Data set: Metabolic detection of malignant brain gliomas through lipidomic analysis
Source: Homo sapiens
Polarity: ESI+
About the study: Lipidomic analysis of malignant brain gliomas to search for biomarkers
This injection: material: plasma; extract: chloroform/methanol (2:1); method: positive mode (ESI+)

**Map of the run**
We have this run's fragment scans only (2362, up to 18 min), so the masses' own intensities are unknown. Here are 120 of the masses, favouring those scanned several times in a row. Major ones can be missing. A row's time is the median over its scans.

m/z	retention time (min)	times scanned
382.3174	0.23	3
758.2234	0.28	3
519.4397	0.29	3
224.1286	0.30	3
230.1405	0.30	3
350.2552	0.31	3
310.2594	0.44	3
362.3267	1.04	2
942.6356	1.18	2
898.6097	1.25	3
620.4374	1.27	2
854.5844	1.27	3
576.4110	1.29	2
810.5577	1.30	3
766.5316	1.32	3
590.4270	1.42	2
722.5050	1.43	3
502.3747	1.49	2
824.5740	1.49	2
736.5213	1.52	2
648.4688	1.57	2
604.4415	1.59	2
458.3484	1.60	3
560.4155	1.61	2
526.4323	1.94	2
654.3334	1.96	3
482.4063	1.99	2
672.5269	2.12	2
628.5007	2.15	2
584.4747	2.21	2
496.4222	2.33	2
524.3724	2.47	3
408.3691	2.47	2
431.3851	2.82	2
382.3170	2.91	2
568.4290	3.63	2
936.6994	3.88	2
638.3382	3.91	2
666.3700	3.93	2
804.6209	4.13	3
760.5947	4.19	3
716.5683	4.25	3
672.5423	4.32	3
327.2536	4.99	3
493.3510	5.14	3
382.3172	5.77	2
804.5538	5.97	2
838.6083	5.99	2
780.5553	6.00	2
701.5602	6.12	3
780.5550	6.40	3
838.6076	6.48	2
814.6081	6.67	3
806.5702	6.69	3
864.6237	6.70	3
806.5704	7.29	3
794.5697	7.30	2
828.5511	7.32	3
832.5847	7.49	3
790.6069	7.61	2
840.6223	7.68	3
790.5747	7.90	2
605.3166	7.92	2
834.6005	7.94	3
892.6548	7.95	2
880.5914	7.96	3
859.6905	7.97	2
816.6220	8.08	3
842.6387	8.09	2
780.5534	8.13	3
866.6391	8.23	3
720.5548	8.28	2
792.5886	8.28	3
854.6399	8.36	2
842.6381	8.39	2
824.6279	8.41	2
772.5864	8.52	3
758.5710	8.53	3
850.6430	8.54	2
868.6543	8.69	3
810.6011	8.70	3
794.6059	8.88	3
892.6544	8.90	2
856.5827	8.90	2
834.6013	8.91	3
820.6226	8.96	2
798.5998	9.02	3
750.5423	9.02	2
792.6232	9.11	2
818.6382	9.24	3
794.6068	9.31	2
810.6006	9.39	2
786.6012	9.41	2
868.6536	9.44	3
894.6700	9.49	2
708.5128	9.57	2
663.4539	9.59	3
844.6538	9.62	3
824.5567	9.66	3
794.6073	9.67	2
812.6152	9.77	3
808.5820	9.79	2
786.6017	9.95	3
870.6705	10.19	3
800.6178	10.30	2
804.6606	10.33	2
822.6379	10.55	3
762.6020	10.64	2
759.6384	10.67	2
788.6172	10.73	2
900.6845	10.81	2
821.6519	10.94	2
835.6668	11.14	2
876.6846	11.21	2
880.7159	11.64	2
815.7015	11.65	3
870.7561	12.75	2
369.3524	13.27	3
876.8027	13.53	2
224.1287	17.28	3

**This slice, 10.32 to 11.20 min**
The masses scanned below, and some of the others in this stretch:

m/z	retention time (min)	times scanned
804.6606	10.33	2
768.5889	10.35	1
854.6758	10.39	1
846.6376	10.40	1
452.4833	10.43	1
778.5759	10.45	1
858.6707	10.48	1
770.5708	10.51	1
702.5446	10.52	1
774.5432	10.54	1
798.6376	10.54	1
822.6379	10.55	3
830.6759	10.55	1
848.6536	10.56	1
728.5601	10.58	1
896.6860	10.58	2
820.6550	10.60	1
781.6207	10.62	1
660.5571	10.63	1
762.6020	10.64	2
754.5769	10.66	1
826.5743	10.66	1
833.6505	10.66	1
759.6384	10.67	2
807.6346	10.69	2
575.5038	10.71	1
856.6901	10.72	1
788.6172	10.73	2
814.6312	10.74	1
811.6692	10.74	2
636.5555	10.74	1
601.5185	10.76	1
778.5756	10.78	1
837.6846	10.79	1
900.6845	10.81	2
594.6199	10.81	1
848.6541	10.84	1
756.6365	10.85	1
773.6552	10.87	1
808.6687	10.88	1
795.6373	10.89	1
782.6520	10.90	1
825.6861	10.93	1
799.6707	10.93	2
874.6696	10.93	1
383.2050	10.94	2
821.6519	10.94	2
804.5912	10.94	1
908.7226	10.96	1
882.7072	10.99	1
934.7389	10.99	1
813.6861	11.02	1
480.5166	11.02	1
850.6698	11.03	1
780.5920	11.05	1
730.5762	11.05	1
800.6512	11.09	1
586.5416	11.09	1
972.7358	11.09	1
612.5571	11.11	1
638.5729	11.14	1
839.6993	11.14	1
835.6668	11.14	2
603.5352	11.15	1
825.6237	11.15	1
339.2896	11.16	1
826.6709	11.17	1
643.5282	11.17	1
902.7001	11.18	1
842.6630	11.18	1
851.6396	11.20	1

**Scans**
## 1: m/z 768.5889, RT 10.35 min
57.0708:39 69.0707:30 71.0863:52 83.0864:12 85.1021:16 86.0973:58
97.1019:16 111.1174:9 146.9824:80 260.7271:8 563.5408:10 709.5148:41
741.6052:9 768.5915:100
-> Ion formula probably C42H84NNaO7P+. Confidence 0.85.
Assigned peaks: m/z 57.0708 C4H9+ | m/z 69.0707 C5H9+ | m/z 71.0863 C5H11+ | m/z 83.0864 C6H11+ | m/z 85.1021 C6H13+ | m/z 86.0973 C5H12N+ | m/z 97.1019 C7H13+ | m/z 111.1174 C8H15+ | m/z 146.9824 C2H5NaO4P+ | m/z 709.5148 C39H75NaO7P+ loss of C3H9N | m/z 768.5915 C42H84NNaO7P+ (precursor)

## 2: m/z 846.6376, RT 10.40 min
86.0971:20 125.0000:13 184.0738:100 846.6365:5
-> Lipid: PC O-42:7 (C50H88NO7P, [M+H]+).
Assigned peaks: m/z 86.0971 C5H12N+ | m/z 125.0000 C2H6O4P+ | m/z 184.0738 C5H15NO4P+ | m/z 846.6365 C50H89NO7P+ (precursor)

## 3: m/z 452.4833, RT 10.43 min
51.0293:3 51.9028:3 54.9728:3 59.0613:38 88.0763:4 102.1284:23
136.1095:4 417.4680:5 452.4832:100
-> Fragments with one fitting formula: 102.1284 C6H16N+, 88.0763 C4H10NO+, 59.0613 C2H7N2+.

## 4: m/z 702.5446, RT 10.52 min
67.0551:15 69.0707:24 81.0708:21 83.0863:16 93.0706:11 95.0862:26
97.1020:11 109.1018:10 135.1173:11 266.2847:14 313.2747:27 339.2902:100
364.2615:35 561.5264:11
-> Lipid PE O-34:2 (C39H76NO7P, [M+H]+); chains and positions are not fixed. Confidence 0.92.
Assigned peaks: m/z 67.0551 C5H7+ | m/z 69.0707 C5H9+ | m/z 81.0708 C6H9+ | m/z 83.0863 C6H11+ | m/z 93.0706 C7H9+ | m/z 95.0862 C7H11+ | m/z 97.1020 C7H13+ | m/z 109.1018 C8H13+ | m/z 135.1173 C10H15+ | m/z 266.2847 C18H36N+ | m/z 313.2747 C19H37O3+ | m/z 339.2902 C21H39O3+ | m/z 364.2615 C18H39NO4P+ | m/z 561.5264 C37H69O3+

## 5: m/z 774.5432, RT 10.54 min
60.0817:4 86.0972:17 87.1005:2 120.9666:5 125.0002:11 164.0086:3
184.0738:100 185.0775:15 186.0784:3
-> Ion formula probably C43H78NNaO7P+. Confidence 0.86. Likely class: Glycerophospholipids. This ion alone may not settle the call.
Assigned peaks: m/z 60.0817 C3H10N+ | m/z 86.0972 C5H12N+

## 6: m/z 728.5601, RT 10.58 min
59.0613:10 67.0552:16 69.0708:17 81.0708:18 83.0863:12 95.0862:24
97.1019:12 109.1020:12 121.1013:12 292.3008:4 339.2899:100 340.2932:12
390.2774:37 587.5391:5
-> C41H79NO7P+; most likely C41H78NO7P as [M+H]+. No structure assigned. Confidence 0.99. Likely class: Glycerophospholipids.
Assigned peaks: m/z 67.0552 C5H7+ | m/z 69.0708 C5H9+ | m/z 81.0708 C6H9+ | m/z 83.0863 C6H11+ | m/z 95.0862 C7H11+ | m/z 97.1019 C7H13+ | m/z 109.1020 C8H13+ | m/z 121.1013 C9H13+ | m/z 292.3008 C20H38N+ | m/z 339.2899 C21H39O3+ | m/z 390.2774 C20H41NO4P+

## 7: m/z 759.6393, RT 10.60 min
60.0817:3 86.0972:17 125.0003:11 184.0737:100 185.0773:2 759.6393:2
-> [M+H]+ of SM 38:1;O2, C43H87N2O6P (rule-based lipid annotation).
Assigned peaks: m/z 86.0972 C5H12N+ | m/z 125.0003 C2H6O4P+ | m/z 184.0737 C5H15NO4P+ | m/z 759.6393 C43H88N2O6P+ (precursor)

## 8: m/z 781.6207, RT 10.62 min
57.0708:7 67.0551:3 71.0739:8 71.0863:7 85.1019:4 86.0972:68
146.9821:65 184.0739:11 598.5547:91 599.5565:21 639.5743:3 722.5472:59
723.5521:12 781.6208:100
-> Appears at about the same time as scan 7, and together they fit one molecule, C43H87N2O6P, as [M+H]+ there and [M+Na]+ here. That would make the ion C43H87N2NaO6P+.
Assigned peaks: m/z 57.0708 C4H9+ | m/z 71.0863 C5H11+ | m/z 85.1019 C6H13+ | m/z 86.0972 C5H12N+ | m/z 146.9821 C2H5NaO4P+ | m/z 598.5547 C38H73NNaO2+ | m/z 722.5472 C40H78NNaO6P+ loss of C3H9N | m/z 781.6208 C43H87N2NaO6P+ (precursor)

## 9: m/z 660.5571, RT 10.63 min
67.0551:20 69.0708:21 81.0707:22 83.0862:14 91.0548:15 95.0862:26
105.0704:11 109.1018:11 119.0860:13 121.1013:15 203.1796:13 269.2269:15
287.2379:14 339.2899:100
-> Lipid: DG 18:1_20:4 (C41H70O5, [M+NH4]+).
Assigned peaks: m/z 67.0551 C5H7+ | m/z 69.0708 C5H9+ | m/z 81.0707 C6H9+ | m/z 83.0862 C6H11+ | m/z 91.0548 C7H7+ | m/z 95.0862 C7H11+ | m/z 105.0704 C8H9+ | m/z 109.1018 C8H13+ | m/z 119.0860 C9H11+ | m/z 121.1013 C9H13+ | m/z 203.1796 C15H23+ | m/z 269.2269 C20H29+ | m/z 287.2379 C20H31O+ | m/z 339.2899 C21H39O3+

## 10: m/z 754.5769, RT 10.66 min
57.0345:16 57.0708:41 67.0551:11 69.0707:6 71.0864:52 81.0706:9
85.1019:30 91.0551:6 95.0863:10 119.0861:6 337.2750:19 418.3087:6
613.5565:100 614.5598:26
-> Ion formula probably C43H81NO7P+. Confidence 0.88. Likely class: Glycerophospholipids.
Assigned peaks: m/z 57.0345 C3H5O+ | m/z 57.0708 C4H9+ | m/z 67.0551 C5H7+ | m/z 69.0707 C5H9+ | m/z 71.0864 C5H11+ | m/z 81.0706 C6H9+ | m/z 85.1019 C6H13+ | m/z 91.0551 C7H7+ | m/z 95.0863 C7H11+ | m/z 119.0861 C9H11+ | m/z 337.2750 C21H37O3+ | m/z 418.3087 C22H45NO4P+ | m/z 613.5565 C41H73O3+

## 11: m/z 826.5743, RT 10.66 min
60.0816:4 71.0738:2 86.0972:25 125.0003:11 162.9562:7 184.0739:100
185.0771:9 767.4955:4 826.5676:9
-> Probably PC 36:1, C44H86NO8P, as [M+K]+. This ion alone may not settle the call. Confidence 0.79.
Assigned peaks: m/z 86.0972 C5H12N+ | m/z 162.9562 C2H5KO4P+ | m/z 826.5676 C44H86KNO8P+ (precursor)

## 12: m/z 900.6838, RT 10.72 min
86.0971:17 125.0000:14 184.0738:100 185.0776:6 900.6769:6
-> Composition C54H95NO7P+; not identified further. Confidence 0.93. Likely class: Glycerophospholipids.
Assigned peaks: m/z 86.0971 C5H12N+ | m/z 125.0000 C2H6O4P+ | m/z 184.0738 C5H15NO4P+

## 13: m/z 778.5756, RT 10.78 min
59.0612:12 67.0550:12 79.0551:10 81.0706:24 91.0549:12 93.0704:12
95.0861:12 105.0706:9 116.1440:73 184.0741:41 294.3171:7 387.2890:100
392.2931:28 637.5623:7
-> Composition C45H81NO7P+; not identified further. Confidence 0.99. Likely class: Glycerophospholipids.
Assigned peaks: m/z 67.0550 C5H7+ | m/z 79.0551 C6H7+ | m/z 81.0706 C6H9+ | m/z 91.0549 C7H7+ | m/z 93.0704 C7H9+ | m/z 95.0861 C7H11+ | m/z 105.0706 C8H9+ | m/z 116.1440 C7H18N+ | m/z 184.0741 C5H15NO4P+ | m/z 294.3171 C20H40N+ | m/z 392.2931 C20H43NO4P+

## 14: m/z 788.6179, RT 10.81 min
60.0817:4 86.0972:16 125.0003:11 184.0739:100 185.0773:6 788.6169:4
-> Appears at about the same time as scan 11, and the two masses fit one molecule, C44H86NO8P, as [M+K]+ there and [M+H]+ here. phosphatidylcholine; PC 36:1; C44H86NO8P; [M+H]+. Only the total of carbons and double bonds is known.
Assigned peaks: m/z 86.0972 C5H12N+ | m/z 125.0003 C2H6O4P+ | m/z 184.0739 C5H15NO4P+ | m/z 788.6169 C44H87NO8P+ (precursor)

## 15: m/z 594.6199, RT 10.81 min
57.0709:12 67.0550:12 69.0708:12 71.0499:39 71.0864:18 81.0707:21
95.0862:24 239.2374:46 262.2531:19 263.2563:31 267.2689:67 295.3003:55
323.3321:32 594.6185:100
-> Formula C39H79NO2 ([M+H]+), rings plus double bonds: 1. No structure assigned.
Assigned peaks: m/z 57.0709 C4H9+ | m/z 67.0550 C5H7+ | m/z 69.0708 C5H9+ | m/z 71.0499 C4H7O+ | m/z 71.0864 C5H11+ | m/z 81.0707 C6H9+ | m/z 95.0862 C7H11+ | m/z 239.2374 C16H31O+ | m/z 267.2689 C18H35O+ | m/z 295.3003 C20H39O+ | m/z 323.3321 C22H43O+ | m/z 594.6185 C39H80NO2+ (precursor)

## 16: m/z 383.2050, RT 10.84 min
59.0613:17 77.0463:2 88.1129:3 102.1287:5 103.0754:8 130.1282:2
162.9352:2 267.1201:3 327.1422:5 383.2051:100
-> Ion formula probably C18H32NaO7+. The call may need more than this one scan.

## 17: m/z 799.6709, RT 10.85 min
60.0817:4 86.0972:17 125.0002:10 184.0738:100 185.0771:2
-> SM 41:2;O2, C46H91N2O6P, [M+H]+; sphingomyelin by its class-specific fragments.
Assigned peaks: m/z 86.0972 C5H12N+ | m/z 125.0002 C2H6O4P+ | m/z 184.0738 C5H15NO4P+

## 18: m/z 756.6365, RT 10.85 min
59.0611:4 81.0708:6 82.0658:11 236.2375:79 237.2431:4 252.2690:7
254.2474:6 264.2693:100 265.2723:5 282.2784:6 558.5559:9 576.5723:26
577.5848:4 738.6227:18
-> Lipid: HexCer 38:1;O2 (C44H85NO8, [M+H]+).
Assigned peaks: m/z 81.0708 C6H9+ | m/z 82.0658 C5H8N+ | m/z 236.2375 C16H30N+ | m/z 252.2690 C17H34N+ | m/z 264.2693 C18H34N+ | m/z 576.5723 C38H74NO2+

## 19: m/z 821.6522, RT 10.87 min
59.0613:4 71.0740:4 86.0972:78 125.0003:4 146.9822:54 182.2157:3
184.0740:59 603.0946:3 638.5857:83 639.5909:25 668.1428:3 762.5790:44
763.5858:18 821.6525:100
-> Comes out with scan 17, and the two masses fit one molecule, C46H91N2O6P, as [M+H]+ there and [M+Na]+ here. That would make the ion C46H91N2NaO6P+.
Assigned peaks: m/z 59.0613 C2H7N2+ | m/z 86.0972 C5H12N+ | m/z 146.9822 C2H5NaO4P+ | m/z 638.5857 C41H77NNaO2+ | m/z 762.5790 C43H82NNaO6P+ loss of C3H9N | m/z 821.6525 C46H91N2NaO6P+ (precursor)

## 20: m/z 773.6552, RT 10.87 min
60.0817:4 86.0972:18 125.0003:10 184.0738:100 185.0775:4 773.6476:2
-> SM 39:1;O2, C44H89N2O6P, [M+H]+; sphingomyelin by its class-specific fragments.
Assigned peaks: m/z 86.0972 C5H12N+ | m/z 125.0003 C2H6O4P+ | m/z 184.0738 C5H15NO4P+

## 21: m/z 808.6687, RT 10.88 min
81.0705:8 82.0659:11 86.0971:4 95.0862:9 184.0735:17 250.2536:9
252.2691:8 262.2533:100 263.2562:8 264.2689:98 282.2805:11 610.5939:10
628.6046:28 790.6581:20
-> HexCer 42:3;O2, C48H89NO8, [M+H]+; hexosylceramide by its class-specific fragments.
Assigned peaks: m/z 81.0705 C6H9+ | m/z 82.0659 C5H8N+ | m/z 95.0862 C7H11+ | m/z 250.2536 C17H32N+ | m/z 252.2691 C17H34N+ | m/z 262.2533 C18H32N+ | m/z 264.2689 C18H34N+ | m/z 282.2805 C18H36NO+ | m/z 610.5939 C42H76NO+ | m/z 628.6046 C42H78NO2+ | m/z 790.6581 C48H88NO7+ loss of H2O

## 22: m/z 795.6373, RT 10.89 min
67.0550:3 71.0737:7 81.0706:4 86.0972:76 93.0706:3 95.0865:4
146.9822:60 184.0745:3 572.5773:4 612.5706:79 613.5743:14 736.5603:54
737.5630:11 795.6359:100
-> Appears at about the same time as scan 20, and the two masses fit one molecule, C44H89N2O6P, as [M+H]+ there and [M+Na]+ here. So this ion is probably C44H89N2NaO6P+.
Assigned peaks: m/z 81.0706 C6H9+ | m/z 86.0972 C5H12N+ | m/z 93.0706 C7H9+ | m/z 95.0865 C7H11+ | m/z 146.9822 C2H5NaO4P+ | m/z 612.5706 C39H75NNaO2+ | m/z 795.6359 C44H89N2NaO6P+ (precursor)

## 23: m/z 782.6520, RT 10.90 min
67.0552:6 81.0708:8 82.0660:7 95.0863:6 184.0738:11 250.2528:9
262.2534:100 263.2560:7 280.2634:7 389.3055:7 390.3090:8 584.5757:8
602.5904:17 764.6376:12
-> C46H88NO8+; most likely C46H87NO8 as [M+H]+. No structure assigned. Confidence 0.97. Likely class: Sphingolipids.
Assigned peaks: m/z 67.0552 C5H7+ | m/z 81.0708 C6H9+ | m/z 82.0660 C5H8N+ | m/z 95.0863 C7H11+ | m/z 262.2534 C18H32N+ | m/z 389.3055 C25H41O3+ | m/z 602.5904 C40H76NO2+

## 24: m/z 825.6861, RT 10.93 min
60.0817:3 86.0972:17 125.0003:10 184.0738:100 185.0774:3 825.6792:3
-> Composition C48H94N2O6P+; not identified further. Confidence 0.99.
Assigned peaks: m/z 86.0972 C5H12N+ | m/z 125.0003 C2H6O4P+ | m/z 184.0738 C5H15NO4P+ | m/z 825.6792 C48H94N2O6P+ (precursor)

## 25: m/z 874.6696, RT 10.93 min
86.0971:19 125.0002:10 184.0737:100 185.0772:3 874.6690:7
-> Lipid: PC O-44:7 (C52H92NO7P, [M+H]+). Sum composition; the individual chains are not resolved.
Assigned peaks: m/z 86.0971 C5H12N+ | m/z 125.0002 C2H6O4P+ | m/z 184.0737 C5H15NO4P+ | m/z 874.6690 C52H93NO7P+ (precursor)

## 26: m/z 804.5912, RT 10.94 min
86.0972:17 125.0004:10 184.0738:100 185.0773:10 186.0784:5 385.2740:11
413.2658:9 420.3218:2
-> Composition C47H83NO7P+; not identified further. Confidence 0.97. Likely class: Glycerophospholipids.
Assigned peaks: m/z 86.0972 C5H12N+ | m/z 125.0004 C2H6O4P+ | m/z 184.0738 C5H15NO4P+

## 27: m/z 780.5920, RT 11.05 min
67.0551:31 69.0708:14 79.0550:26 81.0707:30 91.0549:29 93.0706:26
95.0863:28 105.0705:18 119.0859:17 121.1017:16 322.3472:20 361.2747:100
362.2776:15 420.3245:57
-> C45H83NO7P+; most likely C45H82NO7P as [M+H]+. No structure assigned. Confidence 0.99. Likely class: Glycerophospholipids.
Assigned peaks: m/z 67.0551 C5H7+ | m/z 69.0708 C5H9+ | m/z 79.0550 C6H7+ | m/z 81.0707 C6H9+ | m/z 91.0549 C7H7+ | m/z 93.0706 C7H9+ | m/z 95.0863 C7H11+ | m/z 105.0705 C8H9+ | m/z 119.0859 C9H11+ | m/z 121.1017 C9H13+ | m/z 322.3472 C22H44N+ | m/z 361.2747 C23H37O3+ | m/z 420.3245 C22H47NO4P+

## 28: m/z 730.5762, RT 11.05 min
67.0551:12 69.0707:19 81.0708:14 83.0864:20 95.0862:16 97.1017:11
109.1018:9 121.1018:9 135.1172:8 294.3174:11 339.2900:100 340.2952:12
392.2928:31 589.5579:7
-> Lipid PE O-36:2 (C41H80NO7P, [M+H]+); chains and positions are not fixed. Confidence 0.93.
Assigned peaks: m/z 67.0551 C5H7+ | m/z 69.0707 C5H9+ | m/z 81.0708 C6H9+ | m/z 83.0864 C6H11+ | m/z 95.0862 C7H11+ | m/z 97.1017 C7H13+ | m/z 109.1018 C8H13+ | m/z 121.1018 C9H13+ | m/z 135.1172 C10H15+ | m/z 294.3174 C20H40N+ | m/z 339.2900 C21H39O3+ | m/z 392.2928 C20H43NO4P+ | m/z 589.5579 C39H73O3+

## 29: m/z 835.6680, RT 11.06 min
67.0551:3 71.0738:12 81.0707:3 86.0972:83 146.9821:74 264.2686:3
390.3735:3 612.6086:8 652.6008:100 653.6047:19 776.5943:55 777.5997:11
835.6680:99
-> Lipid SM 42:2;O2 (C47H93N2O6P, [M+Na]+); chains and positions are not fixed. Confidence 0.94.
Assigned peaks: m/z 86.0972 C5H12N+ | m/z 146.9821 C2H5NaO4P+ | m/z 776.5943 C44H84NNaO6P+ loss of C3H9N | m/z 835.6680 C47H93N2NaO6P+ (precursor)

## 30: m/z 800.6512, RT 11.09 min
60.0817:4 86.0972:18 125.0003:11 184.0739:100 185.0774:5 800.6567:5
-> [M+H]+ of PC O-38:2, C46H90NO7P (rule-based lipid annotation). Only the total of carbons and double bonds is known.
Assigned peaks: m/z 86.0972 C5H12N+ | m/z 125.0003 C2H6O4P+ | m/z 184.0739 C5H15NO4P+ | m/z 800.6567 C46H91NO7P+ (precursor)

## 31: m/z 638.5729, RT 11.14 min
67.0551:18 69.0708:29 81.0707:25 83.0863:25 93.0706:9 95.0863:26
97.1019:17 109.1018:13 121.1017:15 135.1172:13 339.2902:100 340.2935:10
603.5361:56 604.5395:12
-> DG 18:1_18:1, C39H72O5, [M+NH4]+; diacylglycerol by its class-specific fragments.
Assigned peaks: m/z 67.0551 C5H7+ | m/z 69.0708 C5H9+ | m/z 81.0707 C6H9+ | m/z 83.0863 C6H11+ | m/z 93.0706 C7H9+ | m/z 95.0863 C7H11+ | m/z 97.1019 C7H13+ | m/z 109.1018 C8H13+ | m/z 121.1017 C9H13+ | m/z 135.1172 C10H15+ | m/z 339.2902 C21H39O3+ | m/z 603.5361 C39H71O4+ loss of H2O + NH3

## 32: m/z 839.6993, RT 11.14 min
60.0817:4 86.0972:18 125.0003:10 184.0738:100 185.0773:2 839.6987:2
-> Level 3: SM 44:3;O2 | C49H95N2O6P | [M+H]+. Sum composition; the individual chains are not resolved.
Assigned peaks: m/z 86.0972 C5H12N+ | m/z 125.0003 C2H6O4P+ | m/z 184.0738 C5H15NO4P+ | m/z 839.6987 C49H96N2O6P+ (precursor)

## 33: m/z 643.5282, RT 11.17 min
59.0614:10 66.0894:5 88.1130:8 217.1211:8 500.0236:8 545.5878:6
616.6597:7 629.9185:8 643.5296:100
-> Elutes with scan 31, and the two masses fit one molecule, C39H72O5, as [M+NH4]+ there and [M+Na]+ here. So this ion is probably C39H72NaO5+.

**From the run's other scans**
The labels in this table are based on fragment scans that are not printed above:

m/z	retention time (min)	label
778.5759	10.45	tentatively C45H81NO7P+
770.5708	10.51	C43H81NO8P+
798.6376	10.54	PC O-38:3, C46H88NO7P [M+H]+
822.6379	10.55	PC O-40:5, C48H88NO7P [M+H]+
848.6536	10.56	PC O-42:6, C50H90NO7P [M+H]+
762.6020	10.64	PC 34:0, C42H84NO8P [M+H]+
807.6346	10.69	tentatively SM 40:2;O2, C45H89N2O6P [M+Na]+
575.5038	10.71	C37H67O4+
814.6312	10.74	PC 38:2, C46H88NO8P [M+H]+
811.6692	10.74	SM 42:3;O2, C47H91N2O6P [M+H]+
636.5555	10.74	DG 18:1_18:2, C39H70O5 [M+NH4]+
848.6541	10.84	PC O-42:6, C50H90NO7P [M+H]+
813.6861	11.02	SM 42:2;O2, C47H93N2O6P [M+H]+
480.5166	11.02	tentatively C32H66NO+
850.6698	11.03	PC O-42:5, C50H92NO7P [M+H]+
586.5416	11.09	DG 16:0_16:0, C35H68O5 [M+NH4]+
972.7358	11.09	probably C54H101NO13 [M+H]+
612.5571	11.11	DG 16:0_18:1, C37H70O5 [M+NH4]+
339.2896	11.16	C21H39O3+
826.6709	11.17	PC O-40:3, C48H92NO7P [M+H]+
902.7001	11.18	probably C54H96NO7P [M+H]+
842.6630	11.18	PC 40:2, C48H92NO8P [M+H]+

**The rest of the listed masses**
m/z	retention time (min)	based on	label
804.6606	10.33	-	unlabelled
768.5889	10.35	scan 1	tentatively C42H84NNaO7P+
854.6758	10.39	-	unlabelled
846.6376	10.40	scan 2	PC O-42:7, C50H88NO7P [M+H]+
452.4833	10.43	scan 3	unlabelled
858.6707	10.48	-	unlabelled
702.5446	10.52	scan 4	PE O-34:2, C39H76NO7P [M+H]+
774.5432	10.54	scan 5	tentatively C43H78NNaO7P+
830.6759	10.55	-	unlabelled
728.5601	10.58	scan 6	probably C41H78NO7P [M+H]+
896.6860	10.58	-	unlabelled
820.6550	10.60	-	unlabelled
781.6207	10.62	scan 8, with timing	probably [M+Na]+ of the molecule that gives 759.6384 (SM 38:1;O2)
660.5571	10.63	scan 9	DG 18:1_20:4, C41H70O5 [M+NH4]+
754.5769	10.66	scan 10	tentatively C43H81NO7P+
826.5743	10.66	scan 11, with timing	probably [M+K]+ of the molecule that gives 788.6172 (PC 36:1)
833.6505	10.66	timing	probably [M+Na]+ of the molecule that gives 811.6692 (SM 42:3;O2)
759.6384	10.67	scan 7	SM 38:1;O2, C43H87N2O6P [M+H]+
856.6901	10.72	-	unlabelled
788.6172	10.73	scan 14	PC 36:1, C44H86NO8P [M+H]+
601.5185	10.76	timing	probably [M+H-H2O]+ of the molecule that gives 636.5555 (DG 18:1_18:2)
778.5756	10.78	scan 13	C45H81NO7P+
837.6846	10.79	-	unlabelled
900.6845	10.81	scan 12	C54H95NO7P+
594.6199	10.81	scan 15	probably C39H79NO2 [M+H]+
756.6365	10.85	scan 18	HexCer 38:1;O2, C44H85NO8 [M+H]+
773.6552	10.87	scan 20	SM 39:1;O2, C44H89N2O6P [M+H]+
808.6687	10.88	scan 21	HexCer 42:3;O2, C48H89NO8 [M+H]+
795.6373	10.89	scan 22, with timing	probably [M+Na]+ of the molecule that gives 773.6552 (SM 39:1;O2)
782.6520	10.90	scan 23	probably C46H87NO8 [M+H]+
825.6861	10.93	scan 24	C48H94N2O6P+
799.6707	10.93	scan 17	SM 41:2;O2, C46H91N2O6P [M+H]+
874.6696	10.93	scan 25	PC O-44:7, C52H92NO7P [M+H]+
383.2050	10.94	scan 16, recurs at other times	tentatively C18H32NaO7+ (perhaps background, or a peak's tail)
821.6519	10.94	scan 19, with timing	probably [M+Na]+ of the molecule that gives 799.6707 (SM 41:2;O2)
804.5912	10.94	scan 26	C47H83NO7P+
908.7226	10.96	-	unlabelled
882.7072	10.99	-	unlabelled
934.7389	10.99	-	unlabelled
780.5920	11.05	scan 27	probably C45H82NO7P [M+H]+
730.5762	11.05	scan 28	PE O-36:2, C41H80NO7P [M+H]+
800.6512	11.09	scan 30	PC O-38:2, C46H90NO7P [M+H]+
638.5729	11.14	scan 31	DG 18:1_18:1, C39H72O5 [M+NH4]+
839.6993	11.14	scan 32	SM 44:3;O2, C49H95N2O6P [M+H]+
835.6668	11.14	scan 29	SM 42:2;O2, C47H93N2O6P [M+Na]+
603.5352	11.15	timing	probably [M+H-H2O]+ of the molecule that gives 638.5729 (DG 18:1_18:1)
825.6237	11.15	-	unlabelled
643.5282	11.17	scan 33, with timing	probably [M+Na]+ of the molecule that gives 638.5729 (DG 18:1_18:1)
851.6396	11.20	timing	probably [M+K]+ of the molecule that gives 835.6668 (SM 42:2;O2)

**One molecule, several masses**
- At 10.67 min, 2 masses probably come from one molecule, SM 38:1;O2 (C43H87N2O6P): 759.6384 [M+H]+ and 781.6207 [M+Na]+.
- At 10.73 min, 2 masses probably come from one molecule, PC 36:1 (C44H86NO8P): 788.6172 [M+H]+ and 826.5743 [M+K]+.
- At 10.74 min, 2 masses probably come from one molecule, SM 42:3;O2 (C47H91N2O6P): 811.6692 [M+H]+ and 833.6505 [M+Na]+.
- At 10.74 min, 2 masses probably come from one molecule, DG 18:1_18:2 (C39H70O5): 636.5555 [M+NH4]+ and 601.5185 [M+H-H2O]+.
- At 10.87 min, 2 masses probably come from one molecule, SM 39:1;O2 (C44H89N2O6P): 773.6552 [M+H]+ and 795.6373 [M+Na]+.
- At 10.93 min, 2 masses probably come from one molecule, SM 41:2;O2 (C46H91N2O6P): 799.6707 [M+H]+ and 821.6519 [M+Na]+.
- At 11.14 min, 3 masses probably come from one molecule, DG 18:1_18:1 (C39H72O5): 638.5729 [M+NH4]+, 643.5282 [M+Na]+ and 603.5352 [M+H-H2O]+.
- At 11.14 min, 2 masses probably come from one molecule, SM 42:2;O2 (C47H93N2O6P): 835.6668 [M+Na]+ and 851.6396 [M+K]+.